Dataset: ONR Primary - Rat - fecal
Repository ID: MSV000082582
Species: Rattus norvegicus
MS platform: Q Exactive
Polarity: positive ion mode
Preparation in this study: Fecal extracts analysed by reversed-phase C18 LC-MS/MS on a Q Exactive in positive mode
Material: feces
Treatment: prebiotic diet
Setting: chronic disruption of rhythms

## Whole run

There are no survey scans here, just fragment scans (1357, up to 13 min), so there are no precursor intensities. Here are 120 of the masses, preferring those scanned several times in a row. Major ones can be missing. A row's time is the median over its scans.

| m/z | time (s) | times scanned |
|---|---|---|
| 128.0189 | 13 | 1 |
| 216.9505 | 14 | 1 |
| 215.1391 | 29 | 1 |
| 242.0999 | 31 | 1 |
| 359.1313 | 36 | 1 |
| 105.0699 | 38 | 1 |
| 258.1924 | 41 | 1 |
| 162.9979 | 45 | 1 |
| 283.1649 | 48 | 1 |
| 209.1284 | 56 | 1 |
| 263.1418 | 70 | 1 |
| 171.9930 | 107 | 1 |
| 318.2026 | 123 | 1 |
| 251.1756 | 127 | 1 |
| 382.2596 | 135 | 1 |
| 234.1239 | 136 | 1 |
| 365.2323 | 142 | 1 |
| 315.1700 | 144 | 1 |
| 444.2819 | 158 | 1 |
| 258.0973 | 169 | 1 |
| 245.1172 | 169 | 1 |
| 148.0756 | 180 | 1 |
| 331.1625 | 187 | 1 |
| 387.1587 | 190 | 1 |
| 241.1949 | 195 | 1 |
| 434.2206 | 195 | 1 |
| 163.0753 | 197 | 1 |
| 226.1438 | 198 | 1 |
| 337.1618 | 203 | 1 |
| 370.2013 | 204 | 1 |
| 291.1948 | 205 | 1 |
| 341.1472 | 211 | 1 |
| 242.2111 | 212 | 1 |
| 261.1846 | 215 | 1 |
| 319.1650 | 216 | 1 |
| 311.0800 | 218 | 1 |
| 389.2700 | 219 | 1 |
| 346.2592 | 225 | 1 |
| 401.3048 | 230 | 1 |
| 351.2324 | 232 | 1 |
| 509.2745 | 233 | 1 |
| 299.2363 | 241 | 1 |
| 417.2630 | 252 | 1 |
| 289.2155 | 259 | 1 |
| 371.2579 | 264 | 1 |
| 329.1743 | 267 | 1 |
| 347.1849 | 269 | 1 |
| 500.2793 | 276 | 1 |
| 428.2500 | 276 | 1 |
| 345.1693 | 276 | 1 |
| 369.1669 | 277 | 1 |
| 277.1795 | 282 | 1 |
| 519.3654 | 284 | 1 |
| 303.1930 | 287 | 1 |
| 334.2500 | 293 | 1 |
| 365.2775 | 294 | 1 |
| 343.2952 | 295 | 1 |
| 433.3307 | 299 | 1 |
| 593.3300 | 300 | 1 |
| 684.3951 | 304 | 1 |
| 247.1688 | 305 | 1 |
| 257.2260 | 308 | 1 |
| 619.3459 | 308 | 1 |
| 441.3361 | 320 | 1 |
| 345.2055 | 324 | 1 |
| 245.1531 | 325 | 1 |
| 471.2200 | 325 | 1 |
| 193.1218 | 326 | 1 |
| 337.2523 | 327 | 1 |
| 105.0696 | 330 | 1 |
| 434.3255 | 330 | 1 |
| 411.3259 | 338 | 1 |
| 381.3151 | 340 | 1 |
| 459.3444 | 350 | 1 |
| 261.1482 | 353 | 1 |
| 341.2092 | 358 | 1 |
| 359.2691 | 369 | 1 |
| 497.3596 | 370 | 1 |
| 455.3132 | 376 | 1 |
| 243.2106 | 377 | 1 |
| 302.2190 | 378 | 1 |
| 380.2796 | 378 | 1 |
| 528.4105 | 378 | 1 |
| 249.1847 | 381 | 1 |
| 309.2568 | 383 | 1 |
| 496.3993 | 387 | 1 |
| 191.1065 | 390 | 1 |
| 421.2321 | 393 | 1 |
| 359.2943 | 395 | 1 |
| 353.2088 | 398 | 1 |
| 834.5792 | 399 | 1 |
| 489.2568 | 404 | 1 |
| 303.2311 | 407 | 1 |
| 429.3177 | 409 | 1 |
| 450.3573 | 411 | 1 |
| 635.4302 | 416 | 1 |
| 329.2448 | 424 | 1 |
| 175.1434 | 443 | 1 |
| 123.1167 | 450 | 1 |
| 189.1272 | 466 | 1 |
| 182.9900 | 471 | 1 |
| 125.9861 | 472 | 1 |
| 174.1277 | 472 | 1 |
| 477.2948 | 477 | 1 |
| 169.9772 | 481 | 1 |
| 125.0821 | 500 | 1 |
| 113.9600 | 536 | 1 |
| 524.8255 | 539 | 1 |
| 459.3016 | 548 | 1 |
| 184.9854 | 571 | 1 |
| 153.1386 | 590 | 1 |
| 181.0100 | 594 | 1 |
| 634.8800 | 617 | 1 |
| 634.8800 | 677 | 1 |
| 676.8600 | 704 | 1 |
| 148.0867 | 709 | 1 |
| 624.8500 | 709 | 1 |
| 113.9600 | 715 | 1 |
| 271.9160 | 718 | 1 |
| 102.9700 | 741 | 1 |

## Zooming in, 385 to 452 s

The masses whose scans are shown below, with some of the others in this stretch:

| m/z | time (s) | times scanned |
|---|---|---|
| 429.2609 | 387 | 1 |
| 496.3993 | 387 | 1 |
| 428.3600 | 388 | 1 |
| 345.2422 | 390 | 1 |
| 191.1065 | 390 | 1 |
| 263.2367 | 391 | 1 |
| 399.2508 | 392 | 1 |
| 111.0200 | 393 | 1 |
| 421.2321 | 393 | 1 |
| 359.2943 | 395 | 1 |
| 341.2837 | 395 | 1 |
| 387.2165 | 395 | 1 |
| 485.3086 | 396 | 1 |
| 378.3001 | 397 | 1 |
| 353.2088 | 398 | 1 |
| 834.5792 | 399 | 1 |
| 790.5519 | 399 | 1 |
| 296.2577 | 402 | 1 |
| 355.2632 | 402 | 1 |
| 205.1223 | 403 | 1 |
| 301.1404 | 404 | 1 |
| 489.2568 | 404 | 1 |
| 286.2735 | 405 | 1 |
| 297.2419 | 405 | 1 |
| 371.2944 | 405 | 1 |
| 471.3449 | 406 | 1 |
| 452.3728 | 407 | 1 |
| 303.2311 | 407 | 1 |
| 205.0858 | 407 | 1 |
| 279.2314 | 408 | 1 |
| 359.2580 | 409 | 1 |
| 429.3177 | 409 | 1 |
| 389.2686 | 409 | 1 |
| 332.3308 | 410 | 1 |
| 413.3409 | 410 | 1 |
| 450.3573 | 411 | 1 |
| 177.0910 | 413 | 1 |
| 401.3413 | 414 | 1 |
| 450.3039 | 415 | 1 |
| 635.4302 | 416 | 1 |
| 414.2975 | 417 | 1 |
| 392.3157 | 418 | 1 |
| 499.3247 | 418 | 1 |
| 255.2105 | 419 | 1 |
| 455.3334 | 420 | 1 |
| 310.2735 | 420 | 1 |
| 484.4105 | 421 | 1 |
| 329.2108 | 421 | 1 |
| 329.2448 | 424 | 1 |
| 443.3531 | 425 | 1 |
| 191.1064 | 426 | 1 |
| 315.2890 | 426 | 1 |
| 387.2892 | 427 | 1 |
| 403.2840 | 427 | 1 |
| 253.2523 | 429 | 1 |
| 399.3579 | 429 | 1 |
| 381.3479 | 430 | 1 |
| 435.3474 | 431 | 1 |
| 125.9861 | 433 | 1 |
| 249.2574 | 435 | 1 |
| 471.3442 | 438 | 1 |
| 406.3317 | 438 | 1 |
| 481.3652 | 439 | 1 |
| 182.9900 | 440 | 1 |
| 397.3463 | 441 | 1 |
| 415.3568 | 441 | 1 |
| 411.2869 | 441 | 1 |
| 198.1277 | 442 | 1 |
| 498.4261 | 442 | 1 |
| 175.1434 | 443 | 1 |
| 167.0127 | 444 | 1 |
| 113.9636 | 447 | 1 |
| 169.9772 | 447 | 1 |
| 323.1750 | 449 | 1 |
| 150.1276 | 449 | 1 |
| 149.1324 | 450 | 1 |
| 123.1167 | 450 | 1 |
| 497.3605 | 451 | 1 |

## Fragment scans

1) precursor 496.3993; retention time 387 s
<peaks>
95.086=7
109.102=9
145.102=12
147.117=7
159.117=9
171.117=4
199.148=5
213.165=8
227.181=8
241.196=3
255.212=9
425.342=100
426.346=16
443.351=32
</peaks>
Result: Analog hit: trihydroxycholestanoic acid | CC(CCCC(C)C1CCC2C3C(O)CC4CC(O)CCC4(C)C3CC(O)C12C)C(=O)O | [M+NH4]+ | delta +28.0313 | +C2H4. Likely C29H50O5, observed as [M+NH4]+. Treat the relationship as a lead only.
Peaks: m/z 95.086 C7H11+; m/z 109.102 C8H13+; m/z 145.102 C11H13+; m/z 147.117 C11H15+; m/z 159.117 C12H15+; m/z 171.117 C13H15+; m/z 199.148 C15H19+; m/z 213.165 C16H21+; m/z 241.196 C18H25+; m/z 255.212 C19H27+; m/z 425.342 C29H45O2+; m/z 443.351 C29H47O3+ (loss of 2 H2O + NH3)

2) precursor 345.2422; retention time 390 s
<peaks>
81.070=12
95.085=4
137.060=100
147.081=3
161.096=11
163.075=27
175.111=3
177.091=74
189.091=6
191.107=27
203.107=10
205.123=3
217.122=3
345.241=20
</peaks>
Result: Composition C22H33O3+; not identified further.
Peaks: m/z 81.070 C6H9+; m/z 137.060 C8H9O2+; m/z 161.096 C11H13O+; m/z 163.075 C10H11O2+; m/z 177.091 C11H13O2+; m/z 189.091 C12H13O2+; m/z 191.107 C12H15O2+; m/z 203.107 C13H15O2+; m/z 345.241 C22H33O3+ precursor

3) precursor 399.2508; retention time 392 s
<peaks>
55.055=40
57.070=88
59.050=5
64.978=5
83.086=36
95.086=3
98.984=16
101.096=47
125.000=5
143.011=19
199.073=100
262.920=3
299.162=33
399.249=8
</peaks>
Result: C18H39O7P, seen as [M+H]+; assigned to Tri(butoxyethyl)phosphate, CCCCOCCOP(=O)(OCCOCCCC)OCCOCCCC.
Peaks: m/z 55.055 C4H7+; m/z 57.070 C4H9+ (*CCCC); m/z 59.050 C3H7O+; m/z 83.086 C6H11+; m/z 98.984 H4O4P+; m/z 101.096 C6H13O+ (*CCOCCCC); m/z 125.000 C2H6O4P+; m/z 143.011 C2H8O5P+; m/z 199.073 C6H16O5P+; m/z 299.162 C12H28O6P+ (*OP(=O)(OCCOCCCC)OCCOCCCC); m/z 399.249 C18H40O7P+ precursor
Structure candidates for C18H39O7P [M+H]+, most likely first: Tri(butoxyethyl)phosphate, CCCCOCCOP(=O)(OCCOCCCC)OCCOCCCC (0.97); something else (0.03)

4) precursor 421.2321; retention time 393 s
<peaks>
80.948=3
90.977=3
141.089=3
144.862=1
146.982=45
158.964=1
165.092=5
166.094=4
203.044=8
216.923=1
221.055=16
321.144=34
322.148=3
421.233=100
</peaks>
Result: Elutes with scan 3, and together they fit one molecule, C18H39O7P, as [M+H]+ there and [M+Na]+ here. So this ion is probably C18H39NaO7P+.
Peaks: m/z 141.089 C6H14NaO2+; m/z 146.982 C2H5NaO4P+; m/z 165.092 C10H13O2+; m/z 203.044 C6H13NaO4P+; m/z 221.055 C6H15NaO5P+; m/z 321.144 C12H27NaO6P+; m/z 421.233 C18H39NaO7P+ precursor
Structure candidates for C18H39O7P [M+Na]+, most likely first: Tri(butoxyethyl)phosphate, CCCCOCCOP(=O)(OCCOCCCC)OCCOCCCC (0.17); something else (0.83)

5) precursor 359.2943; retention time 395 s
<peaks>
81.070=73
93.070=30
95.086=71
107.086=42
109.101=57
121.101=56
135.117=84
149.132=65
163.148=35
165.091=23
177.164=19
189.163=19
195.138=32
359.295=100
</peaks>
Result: C24H40O3, seen as [M+H-H2O]+. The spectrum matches Lithocholic acid, CC(CCC(=O)O)C1CCC2C3CCC4CC(O)CCC4(C)C3CCC12C (MSI level 2).
Peaks: m/z 81.070 C6H9+; m/z 93.070 C7H9+; m/z 95.086 C7H11+; m/z 107.086 C8H11+; m/z 109.101 C8H13+; m/z 121.101 C9H13+; m/z 135.117 C10H15+; m/z 149.132 C11H17+; m/z 163.148 C12H19+; m/z 177.164 C13H21+; m/z 189.163 C14H21+; m/z 195.138 C12H19O2+; m/z 359.295 C24H39O2+ precursor

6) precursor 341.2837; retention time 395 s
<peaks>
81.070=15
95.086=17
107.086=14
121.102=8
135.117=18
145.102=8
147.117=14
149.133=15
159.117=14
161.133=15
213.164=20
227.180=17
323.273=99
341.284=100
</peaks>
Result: Elutes with scan 5, and together they fit one molecule, C24H40O3, as [M+H-H2O]+ there and [M+H-2H2O]+ here. The ion is then C24H37O+.
Peaks: m/z 81.070 C6H9+; m/z 95.086 C7H11+; m/z 107.086 C8H11+; m/z 121.102 C9H13+; m/z 135.117 C10H15+; m/z 145.102 C11H13+; m/z 147.117 C11H15+; m/z 149.133 C11H17+; m/z 159.117 C12H15+; m/z 161.133 C12H17+; m/z 213.164 C16H21+; m/z 227.180 C17H23+; m/z 323.273 C24H35+ (loss of H2O); m/z 341.284 C24H37O+ precursor

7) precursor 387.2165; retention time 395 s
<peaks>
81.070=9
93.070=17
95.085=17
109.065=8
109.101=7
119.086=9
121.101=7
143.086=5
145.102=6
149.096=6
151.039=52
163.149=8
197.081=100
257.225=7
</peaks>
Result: Composition C23H31O5+; not identified further.
Peaks: m/z 81.070 C6H9+; m/z 93.070 C7H9+; m/z 95.085 C7H11+; m/z 109.065 C7H9O+; m/z 109.101 C8H13+; m/z 119.086 C9H11+; m/z 121.101 C9H13+; m/z 143.086 C11H11+; m/z 145.102 C11H13+; m/z 149.096 C10H13O+; m/z 151.039 C8H7O3+; m/z 163.149 C12H19+; m/z 197.081 C10H13O4+; m/z 257.225 C19H29+

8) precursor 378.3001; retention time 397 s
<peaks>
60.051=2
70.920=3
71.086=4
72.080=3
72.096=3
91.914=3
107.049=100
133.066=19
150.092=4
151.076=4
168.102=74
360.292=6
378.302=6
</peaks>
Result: Composition C23H40NO3+; not identified further.
Peaks: m/z 107.049 C7H7O+; m/z 133.066 C9H9O+; m/z 168.102 C9H14NO2+; m/z 378.302 C23H40NO3+ precursor

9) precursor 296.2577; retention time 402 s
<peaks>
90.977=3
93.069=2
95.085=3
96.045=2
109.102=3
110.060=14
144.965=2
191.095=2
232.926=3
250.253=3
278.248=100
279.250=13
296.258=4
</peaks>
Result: Ion C18H34NO2+, likely [M+H]+ of C18H33NO2; structure open.
Peaks: m/z 110.060 C6H8NO+; m/z 278.248 C18H32NO+ (loss of H2O); m/z 296.258 C18H34NO2+ precursor

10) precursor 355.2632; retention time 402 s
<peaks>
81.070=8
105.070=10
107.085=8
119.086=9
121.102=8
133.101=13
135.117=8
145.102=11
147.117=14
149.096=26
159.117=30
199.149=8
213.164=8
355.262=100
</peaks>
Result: Composition C24H35O2+; not identified further. Class: Steroids and steroid derivatives.
Peaks: m/z 81.070 C6H9+; m/z 105.070 C8H9+; m/z 107.085 C8H11+; m/z 119.086 C9H11+; m/z 121.102 C9H13+; m/z 133.101 C10H13+; m/z 135.117 C10H15+; m/z 145.102 C11H13+; m/z 147.117 C11H15+; m/z 149.096 C10H13O+; m/z 159.117 C12H15+; m/z 199.149 C15H19+; m/z 213.164 C16H21+; m/z 355.262 C24H35O2+ precursor

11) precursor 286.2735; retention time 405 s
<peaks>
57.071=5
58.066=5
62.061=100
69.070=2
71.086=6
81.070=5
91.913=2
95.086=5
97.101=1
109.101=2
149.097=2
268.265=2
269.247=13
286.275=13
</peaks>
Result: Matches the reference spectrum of Pentadecanoyl Ethanolamide. Formula C17H35NO2, ion [M+H]+, structure CCCCCCCCCCCCCCC(=O)NCCO. The spectrum does not place double bonds or branches.
Peaks: m/z 57.071 C4H9+; m/z 62.061 C2H8NO+; m/z 69.070 C5H9+; m/z 71.086 C5H11+; m/z 81.070 C6H9+; m/z 95.086 C7H11+; m/z 109.101 C8H13+; m/z 269.247 C17H33O2+ (loss of NH3); m/z 286.275 C17H36NO2+ precursor

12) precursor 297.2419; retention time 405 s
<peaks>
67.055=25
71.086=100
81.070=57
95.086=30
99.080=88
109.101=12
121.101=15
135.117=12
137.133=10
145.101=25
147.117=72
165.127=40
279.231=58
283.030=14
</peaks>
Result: A weak lead: FA 18:2;O, C18H32O3, [M+H]+.
Peaks: m/z 67.055 C5H7+; m/z 71.086 C5H11+; m/z 81.070 C6H9+; m/z 95.086 C7H11+; m/z 99.080 C6H11O+; m/z 109.101 C8H13+; m/z 121.101 C9H13+; m/z 135.117 C10H15+; m/z 137.133 C10H17+; m/z 145.101 C11H13+; m/z 147.117 C11H15+; m/z 165.127 C11H17O+; m/z 279.231 C18H31O2+ (loss of H2O)

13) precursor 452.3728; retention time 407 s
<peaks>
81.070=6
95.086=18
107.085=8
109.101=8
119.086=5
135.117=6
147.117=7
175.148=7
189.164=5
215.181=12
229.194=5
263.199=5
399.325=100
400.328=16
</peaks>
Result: Ion C27H50NO4+, likely [M+NH4]+ of C27H46O4; structure open. Class: Steroids and steroid derivatives.
Peaks: m/z 81.070 C6H9+; m/z 95.086 C7H11+; m/z 107.085 C8H11+; m/z 109.101 C8H13+; m/z 119.086 C9H11+; m/z 135.117 C10H15+; m/z 147.117 C11H15+; m/z 175.148 C13H19+; m/z 189.164 C14H21+; m/z 215.181 C16H23+; m/z 399.325 C27H43O2+ (loss of 2 H2O + NH3)
Structure candidates for C27H46O4 [M+NH4]+, most likely first: 3beta,7beta-Dihydroxy-5beta-cholestan-26-oic acid, CC(CCCC(C)C1CCC2C3C(O)CC4CC(O)CCC4(C)C3CCC12C)C(=O)O (0.29); 3beta,12alpha-Dihydroxy-5beta-cholestan-26-oic acid, CC(CCCC(C)C1CCC2C3CCC4CC(O)CCC4(C)C3CC(O)C12C)C(=O)O (0.10); something else (0.61)

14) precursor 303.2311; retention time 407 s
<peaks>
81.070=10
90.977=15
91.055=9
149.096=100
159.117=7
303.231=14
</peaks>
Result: Ion C20H31O2+, likely [M+H]+ of C20H30O2; structure open.
Peaks: m/z 81.070 C6H9+; m/z 91.055 C7H7+; m/z 149.096 C10H13O+; m/z 159.117 C12H15+; m/z 303.231 C20H31O2+ precursor
Structure candidates for C20H30O2 [M+H]+, most likely first: CC(C)c1cc2c(cc1O)C1(C)CCCC(C)(CO)C1CC2 (0.24); CC(=CCCOc1ccc(C(C)C)cc1)CCC1OC1(C)C (0.04); something else (0.72)

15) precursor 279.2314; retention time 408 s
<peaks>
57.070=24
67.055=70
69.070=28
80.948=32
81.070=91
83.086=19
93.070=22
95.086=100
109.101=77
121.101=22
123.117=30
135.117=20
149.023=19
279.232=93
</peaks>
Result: Comes out with scan 12, and together they fit one molecule, C18H32O3, as [M+H]+ there and [M+H-H2O]+ here. That would make the ion C18H31O2+.
Peaks: m/z 57.070 C4H9+; m/z 67.055 C5H7+; m/z 69.070 C5H9+; m/z 81.070 C6H9+; m/z 83.086 C6H11+; m/z 93.070 C7H9+; m/z 95.086 C7H11+; m/z 109.101 C8H13+; m/z 121.101 C9H13+; m/z 123.117 C9H15+; m/z 135.117 C10H15+; m/z 279.232 C18H31O2+ precursor

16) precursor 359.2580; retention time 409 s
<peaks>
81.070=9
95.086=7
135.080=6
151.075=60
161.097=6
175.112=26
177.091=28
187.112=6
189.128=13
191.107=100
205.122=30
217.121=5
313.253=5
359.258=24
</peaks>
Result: Composition C23H35O3+; not identified further.
Peaks: m/z 81.070 C6H9+; m/z 95.086 C7H11+; m/z 135.080 C9H11O+; m/z 151.075 C9H11O2+; m/z 161.097 C11H13O+; m/z 175.112 C12H15O+; m/z 177.091 C11H13O2+; m/z 187.112 C13H15O+; m/z 189.128 C13H17O+; m/z 191.107 C12H15O2+; m/z 205.122 C13H17O2+; m/z 313.253 C22H33O+ (loss of CH2O2); m/z 359.258 C23H35O3+ precursor

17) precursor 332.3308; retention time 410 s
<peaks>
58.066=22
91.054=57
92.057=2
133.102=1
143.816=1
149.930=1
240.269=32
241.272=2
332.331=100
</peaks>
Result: Composition C23H42N+; not identified further. Class: Benzene and substituted derivatives.
Peaks: m/z 58.066 C3H8N+; m/z 91.054 C7H7+; m/z 240.269 C16H34N+ (loss of C7H8); m/z 332.331 C23H42N+ precursor

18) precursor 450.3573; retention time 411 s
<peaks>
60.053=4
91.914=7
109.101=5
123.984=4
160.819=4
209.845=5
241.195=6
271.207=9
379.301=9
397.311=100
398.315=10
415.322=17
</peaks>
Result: Ion C27H48NO4+, likely [M+NH4]+ of C27H44O4; structure open.
Peaks: m/z 109.101 C8H13+; m/z 241.195 C18H25+; m/z 379.301 C27H39O+; m/z 397.311 C27H41O2+ (loss of 2 H2O + NH3); m/z 415.322 C27H43O3+ (loss of H2O + NH3)
Structure candidates for C27H44O4 [M+NH4]+, most likely first: 3beta,7alpha-Dihydroxy-5-cholestenoate, CC(CCCC(C)C1CCC2C3C(O)C=C4CC(O)CCC4(C)C3CCC12C)C(=O)O (0.24); CC12CCC3C(C(CCCCCCCC(=O)O)CC4CC(=O)CCC43C)C1CCC2O (0.05); something else (0.71)

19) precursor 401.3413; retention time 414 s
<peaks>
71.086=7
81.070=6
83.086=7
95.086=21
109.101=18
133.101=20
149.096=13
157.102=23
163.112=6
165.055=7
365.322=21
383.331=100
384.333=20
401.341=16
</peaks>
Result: Composition C27H45O2+; not identified further. Class: Steroids and steroid derivatives.
Peaks: m/z 71.086 C5H11+; m/z 81.070 C6H9+; m/z 83.086 C6H11+; m/z 95.086 C7H11+; m/z 109.101 C8H13+; m/z 133.101 C10H13+; m/z 149.096 C10H13O+; m/z 157.102 C12H13+; m/z 163.112 C11H15O+; m/z 365.322 C27H41+ (loss of 2 H2O); m/z 383.331 C27H43O+ (loss of H2O); m/z 401.341 C27H45O2+ precursor

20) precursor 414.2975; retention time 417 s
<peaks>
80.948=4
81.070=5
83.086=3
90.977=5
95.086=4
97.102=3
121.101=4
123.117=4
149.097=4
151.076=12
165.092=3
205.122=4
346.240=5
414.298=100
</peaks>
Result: Ion C24H41NNaO3+, likely [M+Na]+ of C24H41NO3; structure open. Class: Benzene and substituted derivatives. This ion alone may not settle the call.
Peaks: m/z 81.070 C6H9+; m/z 83.086 C6H11+; m/z 95.086 C7H11+; m/z 97.102 C7H13+; m/z 121.101 C9H13+; m/z 123.117 C9H15+; m/z 149.097 C10H13O+; m/z 151.076 C9H11O2+; m/z 165.092 C10H13O2+; m/z 205.122 C13H17O2+; m/z 414.298 C24H41NNaO3+ precursor

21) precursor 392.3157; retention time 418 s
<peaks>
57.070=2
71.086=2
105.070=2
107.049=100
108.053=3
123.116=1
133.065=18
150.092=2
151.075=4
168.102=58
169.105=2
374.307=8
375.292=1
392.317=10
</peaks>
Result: Comes out with scan 20, and the two masses fit one molecule, C24H41NO3, as [M+Na]+ there and [M+H]+ here. The ion is then C24H42NO3+.
Peaks: m/z 107.049 C7H7O+; m/z 133.065 C9H9O+; m/z 168.102 C9H14NO2+; m/z 374.307 C24H40NO2+ (loss of H2O); m/z 392.317 C24H42NO3+ precursor
Structure candidates for C24H41NO3 [M+H]+, most likely first: CCCCCCCCCCCCCCC(=O)NC(CO)Cc1ccc(O)cc1 (in silico) (0.16); something else (0.84)

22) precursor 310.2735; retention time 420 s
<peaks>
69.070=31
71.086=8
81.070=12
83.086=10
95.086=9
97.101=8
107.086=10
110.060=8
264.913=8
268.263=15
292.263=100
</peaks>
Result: Composition C19H36NO2+; not identified further.
Peaks: m/z 69.070 C5H9+; m/z 71.086 C5H11+; m/z 81.070 C6H9+; m/z 83.086 C6H11+; m/z 95.086 C7H11+; m/z 97.101 C7H13+; m/z 107.086 C8H11+; m/z 110.060 C6H8NO+; m/z 268.263 C17H34NO+ (loss of C2H2O); m/z 292.263 C19H34NO+ (loss of H2O)

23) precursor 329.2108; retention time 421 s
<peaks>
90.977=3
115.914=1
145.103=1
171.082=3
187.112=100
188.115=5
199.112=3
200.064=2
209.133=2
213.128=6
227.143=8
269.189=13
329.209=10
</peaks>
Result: Level 3: related to the [M+H]+ ion of 1,4a-dimethyl-9-oxo-7-propan-2-yl-3,4,10,10a-tetrahydro-2H-phenanthrene-1-carboxylic acid, CC(C)c1ccc2c(c1)C(=O)CC1C(C)(C(=O)O)CCCC21C, with +CH2 (+14.0157 Da). So [M+H]+ of C21H28O3. Probably one more CH2 (methylated form or homolog); the site is not known. The link is tentative.
Peaks: m/z 187.112 C13H15O+; m/z 199.112 C14H15O+; m/z 209.133 C16H17+; m/z 213.128 C15H17O+; m/z 227.143 C16H19O+; m/z 269.189 C19H25O+ (loss of C2H4O2); m/z 329.209 C21H29O3+ precursor

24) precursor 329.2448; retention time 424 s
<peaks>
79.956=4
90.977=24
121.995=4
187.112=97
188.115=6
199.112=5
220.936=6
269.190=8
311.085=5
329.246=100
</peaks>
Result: Ion formula probably C20H34NaO2+. This ion alone may not settle the call. Much of the strong signal is not assigned to this ion.

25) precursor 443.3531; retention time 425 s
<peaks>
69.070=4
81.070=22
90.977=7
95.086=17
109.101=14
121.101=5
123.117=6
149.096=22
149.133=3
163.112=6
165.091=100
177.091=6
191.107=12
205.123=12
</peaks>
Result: Composition C29H47O3+; not identified further. Class: Prenol lipids.
Peaks: m/z 69.070 C5H9+; m/z 81.070 C6H9+; m/z 95.086 C7H11+; m/z 109.101 C8H13+; m/z 121.101 C9H13+; m/z 123.117 C9H15+; m/z 149.096 C10H13O+; m/z 163.112 C11H15O+; m/z 165.091 C10H13O2+; m/z 177.091 C11H13O2+; m/z 191.107 C12H15O2+; m/z 205.123 C13H17O2+
Structure candidates, most likely first: 13'-carboxy-alpha-tocopherol, Cc1c(C)c2c(c(C)c1O)CCC(C)(CCCC(C)CCCC(C)CCCC(C)C(=O)O)O2 as [M+H-H2O]+ (0.09); CC(C=O)=CCCC(C)CCCC(C)CCCC1(C)CCc2c(C)c(O)c(C)c(C)c2O1 as [M+H]+ (in silico) (0.03); something else (0.88)

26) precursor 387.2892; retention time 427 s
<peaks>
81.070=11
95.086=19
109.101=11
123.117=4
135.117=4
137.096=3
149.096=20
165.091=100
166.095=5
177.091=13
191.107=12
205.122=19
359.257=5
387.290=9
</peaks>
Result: Composition C25H39O3+; not identified further.
Peaks: m/z 81.070 C6H9+; m/z 95.086 C7H11+; m/z 109.101 C8H13+; m/z 135.117 C10H15+; m/z 149.096 C10H13O+; m/z 165.091 C10H13O2+; m/z 177.091 C11H13O2+; m/z 191.107 C12H15O2+; m/z 205.122 C13H17O2+; m/z 387.290 C25H39O3+ precursor

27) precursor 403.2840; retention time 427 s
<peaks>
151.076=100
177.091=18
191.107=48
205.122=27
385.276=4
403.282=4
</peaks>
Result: Composition C25H39O4+; not identified further.
Peaks: m/z 151.076 C9H11O2+; m/z 177.091 C11H13O2+; m/z 191.107 C12H15O2+; m/z 205.122 C13H17O2+; m/z 403.282 C25H39O4+ precursor

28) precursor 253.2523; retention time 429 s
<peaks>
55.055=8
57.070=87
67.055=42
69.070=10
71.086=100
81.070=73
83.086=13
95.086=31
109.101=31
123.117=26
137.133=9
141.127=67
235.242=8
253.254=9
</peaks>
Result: Composition C17H33O+; not identified further. Class: Fatty Acyls.
Peaks: m/z 55.055 C4H7+; m/z 57.070 C4H9+; m/z 67.055 C5H7+; m/z 69.070 C5H9+; m/z 71.086 C5H11+; m/z 81.070 C6H9+; m/z 83.086 C6H11+; m/z 95.086 C7H11+; m/z 109.101 C8H13+; m/z 123.117 C9H15+; m/z 137.133 C10H17+; m/z 141.127 C9H17O+; m/z 235.242 C17H31+ (loss of H2O); m/z 253.254 C17H33O+ precursor

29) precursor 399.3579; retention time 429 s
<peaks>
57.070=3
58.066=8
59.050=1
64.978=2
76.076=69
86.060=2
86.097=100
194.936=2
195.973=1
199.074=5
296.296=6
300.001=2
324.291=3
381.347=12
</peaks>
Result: Ion C23H47N2O3+, likely [M+H]+ of C23H46N2O3; structure open. Class: Carboxylic acids and derivatives.
Peaks: m/z 58.066 C3H8N+; m/z 76.076 C3H10NO+; m/z 86.097 C5H12N+; m/z 296.296 C19H38NO+; m/z 381.347 C23H45N2O2+ (loss of H2O)

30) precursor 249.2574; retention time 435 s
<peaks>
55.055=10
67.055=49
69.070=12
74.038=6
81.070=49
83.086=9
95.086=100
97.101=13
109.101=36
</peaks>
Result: Composition C18H33+; not identified further.
Peaks: m/z 55.055 C4H7+; m/z 67.055 C5H7+; m/z 69.070 C5H9+; m/z 81.070 C6H9+; m/z 83.086 C6H11+; m/z 95.086 C7H11+; m/z 97.101 C7H13+; m/z 109.101 C8H13+

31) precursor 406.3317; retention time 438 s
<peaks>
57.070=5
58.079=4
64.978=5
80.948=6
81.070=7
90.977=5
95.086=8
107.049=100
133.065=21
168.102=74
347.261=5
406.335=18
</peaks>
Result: Ion C25H44NO3+, likely [M+H]+ of C25H43NO3; structure open.
Peaks: m/z 57.070 C4H9+; m/z 81.070 C6H9+; m/z 95.086 C7H11+; m/z 107.049 C7H7O+; m/z 133.065 C9H9O+; m/z 168.102 C9H14NO2+; m/z 406.335 C25H44NO3+ precursor
Structure candidates for C25H43NO3 [M+H]+, most likely first: CCCCCCCCCCCCCCCC(=O)NC(CO)Cc1ccc(O)cc1 (in silico) (0.17); something else (0.83)

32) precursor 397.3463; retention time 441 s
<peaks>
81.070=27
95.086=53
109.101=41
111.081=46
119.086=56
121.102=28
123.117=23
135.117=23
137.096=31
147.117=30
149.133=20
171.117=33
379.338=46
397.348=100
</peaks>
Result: Composition C28H45O+; not identified further.
Peaks: m/z 81.070 C6H9+; m/z 95.086 C7H11+; m/z 109.101 C8H13+; m/z 111.081 C7H11O+; m/z 119.086 C9H11+; m/z 121.102 C9H13+; m/z 123.117 C9H15+; m/z 135.117 C10H15+; m/z 137.096 C9H13O+; m/z 147.117 C11H15+; m/z 149.133 C11H17+; m/z 171.117 C13H15+; m/z 379.338 C28H43+ (loss of H2O); m/z 397.348 C28H45O+ precursor

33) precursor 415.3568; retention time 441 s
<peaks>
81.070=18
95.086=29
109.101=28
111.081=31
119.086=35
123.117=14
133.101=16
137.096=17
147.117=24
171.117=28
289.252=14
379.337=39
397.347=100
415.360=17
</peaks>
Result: Ion C28H47O2+, likely [M+H]+ of C28H46O2; structure open.
Peaks: m/z 81.070 C6H9+; m/z 95.086 C7H11+; m/z 109.101 C8H13+; m/z 111.081 C7H11O+; m/z 119.086 C9H11+; m/z 123.117 C9H15+; m/z 133.101 C10H13+; m/z 137.096 C9H13O+; m/z 147.117 C11H15+; m/z 171.117 C13H15+; m/z 289.252 C20H33O+; m/z 379.337 C28H43+ (loss of 2 H2O); m/z 397.347 C28H45O+ (loss of H2O); m/z 415.360 C28H47O2+ precursor

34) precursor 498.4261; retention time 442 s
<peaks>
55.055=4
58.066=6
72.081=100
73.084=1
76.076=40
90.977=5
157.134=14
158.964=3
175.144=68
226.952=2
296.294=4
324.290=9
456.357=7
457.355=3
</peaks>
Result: Ion formula probably C28H56N3O4+.
Peaks: m/z 55.055 C4H7+; m/z 58.066 C3H8N+; m/z 72.081 C4H10N+; m/z 76.076 C3H10NO+; m/z 157.134 C8H17N2O+; m/z 175.144 C8H19N2O2+; m/z 296.294 C19H38NO+; m/z 324.290 C20H38NO2+

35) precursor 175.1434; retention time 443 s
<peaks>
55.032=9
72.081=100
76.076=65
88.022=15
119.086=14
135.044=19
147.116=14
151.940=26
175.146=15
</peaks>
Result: Ion C8H19N2O2+, likely [M+H]+ of C8H18N2O2; structure open.
Peaks: m/z 72.081 C4H10N+; m/z 76.076 C3H10NO+ (loss of C5H9NO)

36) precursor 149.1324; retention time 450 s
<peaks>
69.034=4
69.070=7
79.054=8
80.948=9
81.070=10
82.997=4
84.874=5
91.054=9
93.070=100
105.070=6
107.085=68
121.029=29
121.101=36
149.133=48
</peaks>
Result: Composition C11H17+; not identified further.
Peaks: m/z 69.070 C5H9+ (loss of C6H8); m/z 79.054 C6H7+ (loss of C5H10); m/z 81.070 C6H9+ (loss of C5H8); m/z 91.054 C7H7+ (loss of C4H10); m/z 93.070 C7H9+ (loss of C4H8); m/z 105.070 C8H9+ (loss of C3H8); m/z 107.085 C8H11+ (loss of C3H6); m/z 121.101 C9H13+ (loss of C2H4); m/z 149.133 C11H17+ precursor

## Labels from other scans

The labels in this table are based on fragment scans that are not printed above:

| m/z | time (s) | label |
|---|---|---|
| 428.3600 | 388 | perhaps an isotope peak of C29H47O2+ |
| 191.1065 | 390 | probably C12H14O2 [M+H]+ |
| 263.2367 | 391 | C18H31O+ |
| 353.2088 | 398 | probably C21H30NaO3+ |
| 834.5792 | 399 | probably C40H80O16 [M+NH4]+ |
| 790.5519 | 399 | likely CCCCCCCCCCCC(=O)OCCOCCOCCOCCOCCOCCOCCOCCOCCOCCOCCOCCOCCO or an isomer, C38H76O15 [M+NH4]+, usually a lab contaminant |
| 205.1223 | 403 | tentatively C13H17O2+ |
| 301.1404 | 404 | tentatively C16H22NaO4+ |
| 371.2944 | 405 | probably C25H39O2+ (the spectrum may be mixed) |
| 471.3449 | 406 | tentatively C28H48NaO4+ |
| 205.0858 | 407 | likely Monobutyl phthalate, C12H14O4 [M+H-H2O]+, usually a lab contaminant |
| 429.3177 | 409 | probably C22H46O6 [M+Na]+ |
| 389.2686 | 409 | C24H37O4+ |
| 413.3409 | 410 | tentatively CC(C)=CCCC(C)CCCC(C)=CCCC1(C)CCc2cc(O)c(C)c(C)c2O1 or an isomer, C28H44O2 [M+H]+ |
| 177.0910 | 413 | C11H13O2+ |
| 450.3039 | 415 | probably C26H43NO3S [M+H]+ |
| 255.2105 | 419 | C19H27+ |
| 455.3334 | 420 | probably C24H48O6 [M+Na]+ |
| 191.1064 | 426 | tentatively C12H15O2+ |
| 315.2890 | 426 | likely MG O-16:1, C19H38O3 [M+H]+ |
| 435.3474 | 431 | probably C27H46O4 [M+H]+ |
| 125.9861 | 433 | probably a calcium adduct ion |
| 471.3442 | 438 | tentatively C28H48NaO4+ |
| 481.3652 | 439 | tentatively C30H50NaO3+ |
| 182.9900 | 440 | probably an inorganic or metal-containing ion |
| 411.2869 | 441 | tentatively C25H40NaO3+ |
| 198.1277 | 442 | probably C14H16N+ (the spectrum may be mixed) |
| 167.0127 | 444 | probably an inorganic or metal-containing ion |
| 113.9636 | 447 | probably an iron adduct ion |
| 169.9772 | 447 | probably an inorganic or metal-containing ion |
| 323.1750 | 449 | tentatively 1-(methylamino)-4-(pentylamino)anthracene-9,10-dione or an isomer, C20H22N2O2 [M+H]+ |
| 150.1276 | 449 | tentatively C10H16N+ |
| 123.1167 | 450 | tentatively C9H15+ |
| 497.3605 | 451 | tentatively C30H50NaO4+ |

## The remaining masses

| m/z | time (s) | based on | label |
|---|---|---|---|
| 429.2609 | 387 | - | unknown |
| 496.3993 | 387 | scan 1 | probably C29H50O5 [M+NH4]+ |
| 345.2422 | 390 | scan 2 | C22H33O3+ |
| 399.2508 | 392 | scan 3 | Tri(butoxyethyl)phosphate, C18H39O7P [M+H]+, usually a lab contaminant |
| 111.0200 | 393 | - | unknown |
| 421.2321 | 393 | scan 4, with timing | probably [M+Na]+ of the molecule that gives 399.2508 (Tri(butoxyethyl)phosphate), usually a lab contaminant |
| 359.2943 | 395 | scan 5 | putatively Lithocholic acid, C24H40O3 [M+H-H2O]+ |
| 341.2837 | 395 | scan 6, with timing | probably [M+H-2H2O]+ of the molecule that gives 359.2943 (putatively Lithocholic acid) |
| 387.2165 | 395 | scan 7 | C23H31O5+ |
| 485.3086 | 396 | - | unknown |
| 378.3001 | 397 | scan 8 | C23H40NO3+ |
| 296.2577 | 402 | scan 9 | probably C18H33NO2 [M+H]+ |
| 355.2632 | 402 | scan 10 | C24H35O2+ |
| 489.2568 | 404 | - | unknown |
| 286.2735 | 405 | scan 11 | putatively Pentadecanoyl Ethanolamide or an isomer, C17H35NO2 [M+H]+ |
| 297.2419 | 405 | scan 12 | tentatively FA 18:2;O, C18H32O3 [M+H]+ |
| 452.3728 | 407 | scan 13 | probably C27H46O4 [M+NH4]+ |
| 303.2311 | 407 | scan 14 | probably C20H30O2 [M+H]+ |
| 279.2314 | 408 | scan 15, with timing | probably [M+H-H2O]+ of the molecule that gives 297.2419 (tentatively FA 18:2;O) |
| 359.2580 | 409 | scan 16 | C23H35O3+ |
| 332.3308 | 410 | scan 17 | C23H42N+ |
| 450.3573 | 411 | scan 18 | probably C27H44O4 [M+NH4]+ |
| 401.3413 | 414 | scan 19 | C27H45O2+ |
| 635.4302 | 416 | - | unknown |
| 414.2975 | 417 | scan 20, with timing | probably [M+Na]+ of the molecule that gives 392.3157 (C24H41NO3) |
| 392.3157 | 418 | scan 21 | probably C24H41NO3 [M+H]+ |
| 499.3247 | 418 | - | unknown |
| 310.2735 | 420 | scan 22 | C19H36NO2+ |
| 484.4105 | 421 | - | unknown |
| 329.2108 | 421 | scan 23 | probably C21H28O3 [M+H]+ |
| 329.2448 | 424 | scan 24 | tentatively C20H34NaO2+ (the spectrum may be mixed) |
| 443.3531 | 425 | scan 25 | C29H47O3+ |
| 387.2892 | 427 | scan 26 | C25H39O3+ |
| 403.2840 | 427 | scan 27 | C25H39O4+ |
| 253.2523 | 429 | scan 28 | C17H33O+ |
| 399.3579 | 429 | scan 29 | probably C23H46N2O3 [M+H]+ |
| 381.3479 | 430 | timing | probably [M+H-H2O]+ of the molecule that gives 399.3579 (C23H46N2O3) |
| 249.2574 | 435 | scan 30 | C18H33+ |
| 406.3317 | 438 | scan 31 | probably C25H43NO3 [M+H]+ |
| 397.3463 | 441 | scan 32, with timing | probably [M+H-H2O]+ of the molecule that gives 415.3568 (C28H46O2) |
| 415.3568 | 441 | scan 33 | probably C28H46O2 [M+H]+ |
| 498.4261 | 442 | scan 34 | tentatively C28H56N3O4+ |
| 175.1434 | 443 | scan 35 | probably C8H18N2O2 [M+H]+ |
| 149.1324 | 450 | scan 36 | C11H17+ |

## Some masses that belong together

- At 392 s, 2 masses probably come from one molecule, Tri(butoxyethyl)phosphate (C18H39O7P), usually a lab contaminant: 399.2508 [M+H]+ and 421.2321 [M+Na]+.
- At 395 s, 2 masses probably come from one molecule, putatively Lithocholic acid (C24H40O3): 359.2943 [M+H-H2O]+ and 341.2837 [M+H-2H2O]+.
- At 405 s, 2 masses probably come from one molecule, tentatively FA 18:2;O (C18H32O3): 297.2419 [M+H]+ and 279.2314 [M+H-H2O]+.
- At 418 s, 2 masses probably come from one molecule, C24H41NO3: 392.3157 [M+H]+ and 414.2975 [M+Na]+.
- At 429 s, 2 masses probably come from one molecule, C23H46N2O3: 399.3579 [M+H]+ and 381.3479 [M+H-H2O]+.
- At 441 s, 2 masses probably come from one molecule, C28H46O2: 415.3568 [M+H]+ and 397.3463 [M+H-H2O]+.